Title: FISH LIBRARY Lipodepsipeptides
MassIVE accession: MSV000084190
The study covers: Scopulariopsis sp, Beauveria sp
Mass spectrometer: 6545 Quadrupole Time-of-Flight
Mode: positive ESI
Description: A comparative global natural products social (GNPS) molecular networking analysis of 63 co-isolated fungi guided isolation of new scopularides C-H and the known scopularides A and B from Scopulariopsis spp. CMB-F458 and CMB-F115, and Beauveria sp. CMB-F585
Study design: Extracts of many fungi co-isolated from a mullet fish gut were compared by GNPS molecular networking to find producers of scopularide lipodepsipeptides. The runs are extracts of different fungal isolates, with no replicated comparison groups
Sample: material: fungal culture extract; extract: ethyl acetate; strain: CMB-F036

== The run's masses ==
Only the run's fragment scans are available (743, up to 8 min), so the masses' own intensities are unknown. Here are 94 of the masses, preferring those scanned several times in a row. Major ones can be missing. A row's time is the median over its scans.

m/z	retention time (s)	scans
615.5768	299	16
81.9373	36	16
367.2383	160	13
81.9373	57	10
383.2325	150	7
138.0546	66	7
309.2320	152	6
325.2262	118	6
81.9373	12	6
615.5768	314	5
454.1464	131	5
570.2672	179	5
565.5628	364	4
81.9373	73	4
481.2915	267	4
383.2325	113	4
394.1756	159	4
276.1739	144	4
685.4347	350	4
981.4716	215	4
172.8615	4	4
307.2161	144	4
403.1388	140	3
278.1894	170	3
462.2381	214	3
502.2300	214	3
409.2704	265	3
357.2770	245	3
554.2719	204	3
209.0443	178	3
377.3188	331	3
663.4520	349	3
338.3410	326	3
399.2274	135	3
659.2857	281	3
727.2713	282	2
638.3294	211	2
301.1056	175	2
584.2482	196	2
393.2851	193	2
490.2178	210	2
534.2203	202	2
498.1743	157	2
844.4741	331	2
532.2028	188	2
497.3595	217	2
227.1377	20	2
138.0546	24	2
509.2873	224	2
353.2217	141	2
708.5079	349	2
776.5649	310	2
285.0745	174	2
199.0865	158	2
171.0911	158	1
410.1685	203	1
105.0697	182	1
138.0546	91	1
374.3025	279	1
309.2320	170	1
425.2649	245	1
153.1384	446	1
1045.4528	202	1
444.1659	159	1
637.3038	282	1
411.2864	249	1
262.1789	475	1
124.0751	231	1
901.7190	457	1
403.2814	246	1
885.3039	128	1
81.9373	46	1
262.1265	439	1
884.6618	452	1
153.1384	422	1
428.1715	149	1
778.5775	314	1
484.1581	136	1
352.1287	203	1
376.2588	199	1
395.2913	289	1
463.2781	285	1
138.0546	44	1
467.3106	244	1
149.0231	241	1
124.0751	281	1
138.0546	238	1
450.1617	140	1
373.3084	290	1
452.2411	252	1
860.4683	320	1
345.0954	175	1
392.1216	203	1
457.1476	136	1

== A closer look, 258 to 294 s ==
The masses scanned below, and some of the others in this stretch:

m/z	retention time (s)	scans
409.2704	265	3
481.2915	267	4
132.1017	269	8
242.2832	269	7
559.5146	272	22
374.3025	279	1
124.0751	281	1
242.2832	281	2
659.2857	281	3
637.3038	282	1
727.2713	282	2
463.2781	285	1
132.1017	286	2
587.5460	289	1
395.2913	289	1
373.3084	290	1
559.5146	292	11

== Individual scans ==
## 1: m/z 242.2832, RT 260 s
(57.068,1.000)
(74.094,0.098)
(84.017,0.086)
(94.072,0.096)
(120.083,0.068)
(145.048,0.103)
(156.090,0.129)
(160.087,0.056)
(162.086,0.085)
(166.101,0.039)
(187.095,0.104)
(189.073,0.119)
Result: Composition C16H36N+; not identified further. Confidence 0.95. Likely class: Organonitrogen compounds.
Assigned peaks: 57.068 C4H9+

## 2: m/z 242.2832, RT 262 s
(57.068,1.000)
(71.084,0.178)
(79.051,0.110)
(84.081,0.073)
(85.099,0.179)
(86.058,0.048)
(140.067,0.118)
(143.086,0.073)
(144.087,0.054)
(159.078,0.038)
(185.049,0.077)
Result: Composition C16H36N+; not identified further. A better scan would help confirm this. Much of the strong signal is not assigned to this ion.

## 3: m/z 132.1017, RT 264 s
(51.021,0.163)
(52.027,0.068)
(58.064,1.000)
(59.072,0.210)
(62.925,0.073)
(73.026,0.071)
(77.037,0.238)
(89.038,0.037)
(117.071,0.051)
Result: Likely formula C6H13NO2 ([M+H]+, ion C6H14NO2+). Confidence 0.72.
Ranked candidates: Alanine betaine, CC(C(=O)[O-])[N+](C)(C)C as [M+H]+ (0.32) | (2-methoxy-2-oxoethyl)-trimethylazanium, COC(=O)C[N+](C)(C)C as [M]+ (0.07) | Beta-alanine betaine, C[N+](C)(C)CCC(=O)[O-] as [M+H]+ (0.04) | (3-hydroxy-2-oxopropyl)-trimethylazanium, C[N+](C)(C)CC(=O)CO as [M]+ (0.04) | none of these (0.53)
Assigned peaks: 51.021 C4H3+ | 58.064 C3H8N+ (C3H6O2 lost)

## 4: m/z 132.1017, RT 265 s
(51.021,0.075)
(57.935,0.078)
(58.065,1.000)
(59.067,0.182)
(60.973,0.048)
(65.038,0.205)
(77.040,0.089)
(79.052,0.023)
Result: Likely formula C6H13NO2 ([M+H]+, ion C6H14NO2+). Confidence 0.73.
Ranked candidates: Alanine betaine, CC(C(=O)[O-])[N+](C)(C)C as [M+H]+ (0.33) | (2-methoxy-2-oxoethyl)-trimethylazanium, COC(=O)C[N+](C)(C)C as [M]+ (0.07) | Beta-alanine betaine, C[N+](C)(C)CCC(=O)[O-] as [M+H]+ (0.04) | (3-hydroxy-2-oxopropyl)-trimethylazanium, C[N+](C)(C)CC(=O)CO as [M]+ (0.04) | none of these (0.52)
Assigned peaks: 51.021 C4H3+ | 58.065 C3H8N+ (C3H6O2 lost) | 65.038 C5H5+

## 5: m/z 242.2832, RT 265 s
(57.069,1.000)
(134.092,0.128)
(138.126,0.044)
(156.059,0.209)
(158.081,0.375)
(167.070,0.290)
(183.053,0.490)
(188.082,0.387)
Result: Composition C16H36N+; not identified further. Much of the strong signal is not assigned to this ion.

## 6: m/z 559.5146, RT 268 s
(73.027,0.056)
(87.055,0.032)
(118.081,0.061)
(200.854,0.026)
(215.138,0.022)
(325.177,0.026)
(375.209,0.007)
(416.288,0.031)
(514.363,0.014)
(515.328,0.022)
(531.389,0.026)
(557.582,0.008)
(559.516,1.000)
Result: Low-mass fragments fit 87.055 C3H7N2O+, 73.027 C3H5O2+.

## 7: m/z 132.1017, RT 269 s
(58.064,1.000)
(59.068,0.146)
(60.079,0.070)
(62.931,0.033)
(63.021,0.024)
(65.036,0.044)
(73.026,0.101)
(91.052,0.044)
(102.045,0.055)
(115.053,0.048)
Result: Composition C6H14NO2+; not identified further. A better scan would help confirm this. Confidence 0.98.
Ranked candidates: Beta-alanine betaine, C[N+](C)(C)CCC(=O)[O-] as [M]+ (0.23) | Alanine betaine, CC(C(=O)[O-])[N+](C)(C)C as [M+H]+ (0.06) | (3-hydroxy-2-oxopropyl)-trimethylazanium, C[N+](C)(C)CC(=O)CO as [M]+ (0.05) | (2-methoxy-2-oxoethyl)-trimethylazanium, COC(=O)C[N+](C)(C)C as [M]+ (0.04) | none of these (0.62)
Assigned peaks: 58.064 C3H8N+ (C3H6O2 lost) | 60.079 C3H10N+ (C3H4O2 lost)

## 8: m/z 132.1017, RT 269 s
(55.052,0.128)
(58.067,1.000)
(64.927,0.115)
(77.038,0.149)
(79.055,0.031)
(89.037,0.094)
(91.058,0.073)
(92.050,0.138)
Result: Composition C6H14NO2+; not identified further. A better scan would help confirm this. Confidence 0.98.
Assigned peaks: 55.052 C4H7+ (C2H7NO2 lost) | 58.067 C3H8N+ (C3H6O2 lost)

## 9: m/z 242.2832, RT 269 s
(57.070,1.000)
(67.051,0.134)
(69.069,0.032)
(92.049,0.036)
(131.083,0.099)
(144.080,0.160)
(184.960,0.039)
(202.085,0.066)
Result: Composition C16H36N+; not identified further. Confidence 1.00. Likely class: Organonitrogen compounds.
Assigned peaks: 57.070 C4H9+

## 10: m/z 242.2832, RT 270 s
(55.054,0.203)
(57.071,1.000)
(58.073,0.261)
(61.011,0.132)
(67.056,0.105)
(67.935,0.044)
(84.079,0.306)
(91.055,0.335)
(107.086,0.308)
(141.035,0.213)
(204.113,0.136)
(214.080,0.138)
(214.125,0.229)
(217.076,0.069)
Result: Composition C16H36N+; not identified further.

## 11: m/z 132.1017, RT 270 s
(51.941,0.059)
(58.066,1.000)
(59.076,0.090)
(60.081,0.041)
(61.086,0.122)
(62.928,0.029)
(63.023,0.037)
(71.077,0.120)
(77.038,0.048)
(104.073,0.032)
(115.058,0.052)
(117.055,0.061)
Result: Likely formula C6H13NO2 ([M+H]+, ion C6H14NO2+). Confidence 0.99.
Ranked candidates for C6H13NO2 [M+H]+: Alanine betaine, CC(C(=O)[O-])[N+](C)(C)C (0.24) | none of these (0.76)
Assigned peaks: 58.066 C3H8N+ (C3H6O2 lost)

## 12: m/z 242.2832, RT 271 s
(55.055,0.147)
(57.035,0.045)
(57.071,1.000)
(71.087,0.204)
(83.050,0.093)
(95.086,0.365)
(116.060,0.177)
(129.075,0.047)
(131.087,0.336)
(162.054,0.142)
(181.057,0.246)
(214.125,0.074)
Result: Composition C16H36N+; not identified further. Confidence 0.98.
Assigned peaks: 55.055 C4H7+ | 57.071 C4H9+ | 71.087 C5H11+

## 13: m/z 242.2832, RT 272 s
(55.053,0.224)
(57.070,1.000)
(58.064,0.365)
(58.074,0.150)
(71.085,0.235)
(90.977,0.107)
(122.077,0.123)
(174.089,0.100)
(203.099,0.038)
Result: Composition C16H36N+; not identified further. Confidence 0.99. Likely class: Organonitrogen compounds.
Assigned peaks: 55.053 C4H7+ | 57.070 C4H9+ | 58.064 C3H8N+ | 71.085 C5H11+

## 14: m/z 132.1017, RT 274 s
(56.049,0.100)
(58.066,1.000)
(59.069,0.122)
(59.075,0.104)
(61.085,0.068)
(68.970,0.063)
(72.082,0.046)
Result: Composition C6H14NO2+; not identified further. Confidence 1.00.
Ranked candidates: (2-methoxy-2-oxoethyl)-trimethylazanium, COC(=O)C[N+](C)(C)C as [M]+ (0.07) | Alanine betaine, CC(C(=O)[O-])[N+](C)(C)C as [M]+ (0.05) | none of these (0.88)
Assigned peaks: 56.049 C3H6N+ (C3H8O2 lost) | 58.066 C3H8N+ (C3H6O2 lost) | 72.082 C4H10N+ (C2H4O2 lost)

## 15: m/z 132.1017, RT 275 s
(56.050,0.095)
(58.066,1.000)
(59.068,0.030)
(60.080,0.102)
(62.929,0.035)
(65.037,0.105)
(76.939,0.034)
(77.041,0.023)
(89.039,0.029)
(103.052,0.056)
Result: Composition C6H14NO2+; not identified further. Confidence 1.00.
Ranked candidates: Beta-alanine betaine, C[N+](C)(C)CCC(=O)[O-] as [M]+ (0.26) | Alanine betaine, CC(C(=O)[O-])[N+](C)(C)C as [M+H]+ (0.06) | (3-hydroxy-2-oxopropyl)-trimethylazanium, C[N+](C)(C)CC(=O)CO as [M]+ (0.06) | (2-methoxy-2-oxoethyl)-trimethylazanium, COC(=O)C[N+](C)(C)C as [M]+ (0.04) | none of these (0.58)
Assigned peaks: 56.050 C3H6N+ (C3H8O2 lost) | 58.066 C3H8N+ (C3H6O2 lost) | 60.080 C3H10N+ (C3H4O2 lost) | 65.037 C5H5+

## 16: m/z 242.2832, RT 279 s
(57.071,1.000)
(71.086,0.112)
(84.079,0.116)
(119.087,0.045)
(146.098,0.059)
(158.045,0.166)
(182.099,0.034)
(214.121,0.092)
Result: Composition C16H36N+; not identified further. Confidence 1.00.
Assigned peaks: 57.071 C4H9+ | 71.086 C5H11+

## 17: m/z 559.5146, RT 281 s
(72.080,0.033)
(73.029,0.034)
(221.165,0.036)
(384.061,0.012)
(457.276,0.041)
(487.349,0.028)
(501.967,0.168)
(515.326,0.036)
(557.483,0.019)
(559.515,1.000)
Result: Low-mass fragments fit 73.029 C3H5O2+, 72.080 C4H10N+.

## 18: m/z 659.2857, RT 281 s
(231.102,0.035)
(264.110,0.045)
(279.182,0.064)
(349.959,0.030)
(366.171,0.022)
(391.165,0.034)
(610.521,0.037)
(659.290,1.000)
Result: Likely formula C33H50O8P2 ([M+Na]+, ion C33H50NaO8P2+). This ion alone may not settle the call. Confidence 0.74.

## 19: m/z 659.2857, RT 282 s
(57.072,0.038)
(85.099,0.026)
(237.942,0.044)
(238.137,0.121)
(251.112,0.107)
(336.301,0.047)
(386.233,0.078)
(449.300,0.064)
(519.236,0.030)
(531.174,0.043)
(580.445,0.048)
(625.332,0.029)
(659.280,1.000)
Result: Likely formula C33H50O8P2 ([M+Na]+, ion C33H50NaO8P2+). This ion alone may not settle the call. Confidence 0.74.
Assigned peaks: 57.072 C4H9+ | 85.099 C6H13+ | 659.280 C33H50NaO8P2+ (precursor)

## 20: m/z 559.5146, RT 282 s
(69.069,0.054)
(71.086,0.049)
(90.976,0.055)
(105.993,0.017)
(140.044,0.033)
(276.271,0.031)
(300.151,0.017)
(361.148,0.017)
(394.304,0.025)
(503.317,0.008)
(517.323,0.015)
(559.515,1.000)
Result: Low-mass fragments fit 71.086 C5H11+, 69.069 C5H9+.

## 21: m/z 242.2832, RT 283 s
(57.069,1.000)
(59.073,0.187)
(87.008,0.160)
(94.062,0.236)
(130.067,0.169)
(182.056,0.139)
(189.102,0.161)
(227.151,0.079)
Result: Composition C16H36N+; not identified further.

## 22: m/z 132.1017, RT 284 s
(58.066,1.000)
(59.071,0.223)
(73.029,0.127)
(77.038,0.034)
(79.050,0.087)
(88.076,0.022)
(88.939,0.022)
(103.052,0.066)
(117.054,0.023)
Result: Tentatively Beta-alanine betaine, C[N+](C)(C)CCC(=O)[O-] or a related isomer (C6H13NO2, [M+H]+). Confidence 0.53. Likely class: Organonitrogen compounds.
Assigned peaks: 58.066 C3H8N+ (C3H6O2 lost) | 73.029 C3H5O2+ (C3H9N lost)

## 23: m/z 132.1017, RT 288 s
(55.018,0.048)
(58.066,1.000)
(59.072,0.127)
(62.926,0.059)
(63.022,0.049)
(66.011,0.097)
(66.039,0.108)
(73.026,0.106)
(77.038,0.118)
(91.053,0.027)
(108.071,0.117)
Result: Likely formula C6H13NO2 ([M+H]+, ion C6H14NO2+). Confidence 0.84.
Assigned peaks: 55.018 C3H3O+ | 58.066 C3H8N+ (C3H6O2 lost) | 63.022 C5H3+

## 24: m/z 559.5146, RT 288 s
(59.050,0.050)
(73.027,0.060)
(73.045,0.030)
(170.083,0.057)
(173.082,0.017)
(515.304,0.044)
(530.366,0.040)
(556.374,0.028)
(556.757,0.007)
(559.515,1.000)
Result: Low-mass fragments fit 73.027 C3H5O2+, 59.050 C3H7O+.

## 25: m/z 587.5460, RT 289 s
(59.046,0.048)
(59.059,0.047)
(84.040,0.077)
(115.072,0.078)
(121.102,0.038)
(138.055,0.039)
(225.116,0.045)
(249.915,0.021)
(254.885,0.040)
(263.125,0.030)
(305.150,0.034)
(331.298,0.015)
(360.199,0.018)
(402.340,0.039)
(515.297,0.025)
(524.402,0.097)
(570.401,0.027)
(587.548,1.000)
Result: Low-mass fragments fit 121.102 C9H13+, 59.059 C2H7N2+.

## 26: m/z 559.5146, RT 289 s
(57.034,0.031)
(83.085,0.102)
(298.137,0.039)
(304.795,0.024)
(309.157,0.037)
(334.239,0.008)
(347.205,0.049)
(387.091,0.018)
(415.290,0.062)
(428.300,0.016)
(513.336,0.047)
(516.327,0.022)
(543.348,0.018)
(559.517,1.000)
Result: Low-mass fragments fit 83.085 C6H11+, 57.034 C3H5O+.

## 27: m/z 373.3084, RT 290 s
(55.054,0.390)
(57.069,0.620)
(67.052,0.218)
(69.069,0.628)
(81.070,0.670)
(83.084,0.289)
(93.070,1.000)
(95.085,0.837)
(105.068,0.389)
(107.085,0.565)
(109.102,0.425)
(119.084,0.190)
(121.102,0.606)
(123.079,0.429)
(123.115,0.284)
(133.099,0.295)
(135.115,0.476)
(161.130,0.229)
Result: Tentative composition C25H41O2+. Confidence 0.61.
Assigned peaks: 55.054 C4H7+ | 57.069 C4H9+ | 67.052 C5H7+ | 69.069 C5H9+ | 81.070 C6H9+ | 83.084 C6H11+ | 93.070 C7H9+ | 95.085 C7H11+ | 105.068 C8H9+ | 107.085 C8H11+ | 109.102 C8H13+ | 119.084 C9H11+ | 121.102 C9H13+ | 123.079 C8H11O+ | 123.115 C9H15+ | 133.099 C10H13+ | 135.115 C10H15+ | 161.130 C12H17+

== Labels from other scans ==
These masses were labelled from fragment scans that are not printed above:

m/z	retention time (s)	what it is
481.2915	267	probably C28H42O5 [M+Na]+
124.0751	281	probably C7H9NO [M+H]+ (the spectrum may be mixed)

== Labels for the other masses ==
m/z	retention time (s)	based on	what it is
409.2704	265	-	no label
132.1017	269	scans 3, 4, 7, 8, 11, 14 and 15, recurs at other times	probably C6H13NO2 [M+H]+ (perhaps background, or a peak's tail)
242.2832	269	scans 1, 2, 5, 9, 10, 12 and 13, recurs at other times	C16H36N+ (perhaps background, or a peak's tail)
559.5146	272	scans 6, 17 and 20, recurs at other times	no label (perhaps background, or a peak's tail)
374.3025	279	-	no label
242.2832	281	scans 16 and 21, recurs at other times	C16H36N+ (perhaps background, or a peak's tail)
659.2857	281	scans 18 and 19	probably C33H50O8P2 [M+Na]+
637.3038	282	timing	probably [M+H]+ of the molecule that gives 659.2857 (C33H50O8P2)
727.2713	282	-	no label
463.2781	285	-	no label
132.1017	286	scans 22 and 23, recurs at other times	tentatively Beta-alanine betaine or an isomer, C6H13NO2 [M+H]+ (perhaps background, or a peak's tail)
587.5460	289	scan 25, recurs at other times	no label (perhaps background, or a peak's tail)
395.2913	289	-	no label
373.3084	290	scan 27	tentatively C25H41O2+
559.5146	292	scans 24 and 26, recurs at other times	no label (perhaps background, or a peak's tail)

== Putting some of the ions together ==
- At 281 s, 2 masses probably come from one molecule, C33H50O8P2: 659.2857 [M+Na]+ and 637.3038 [M+H]+.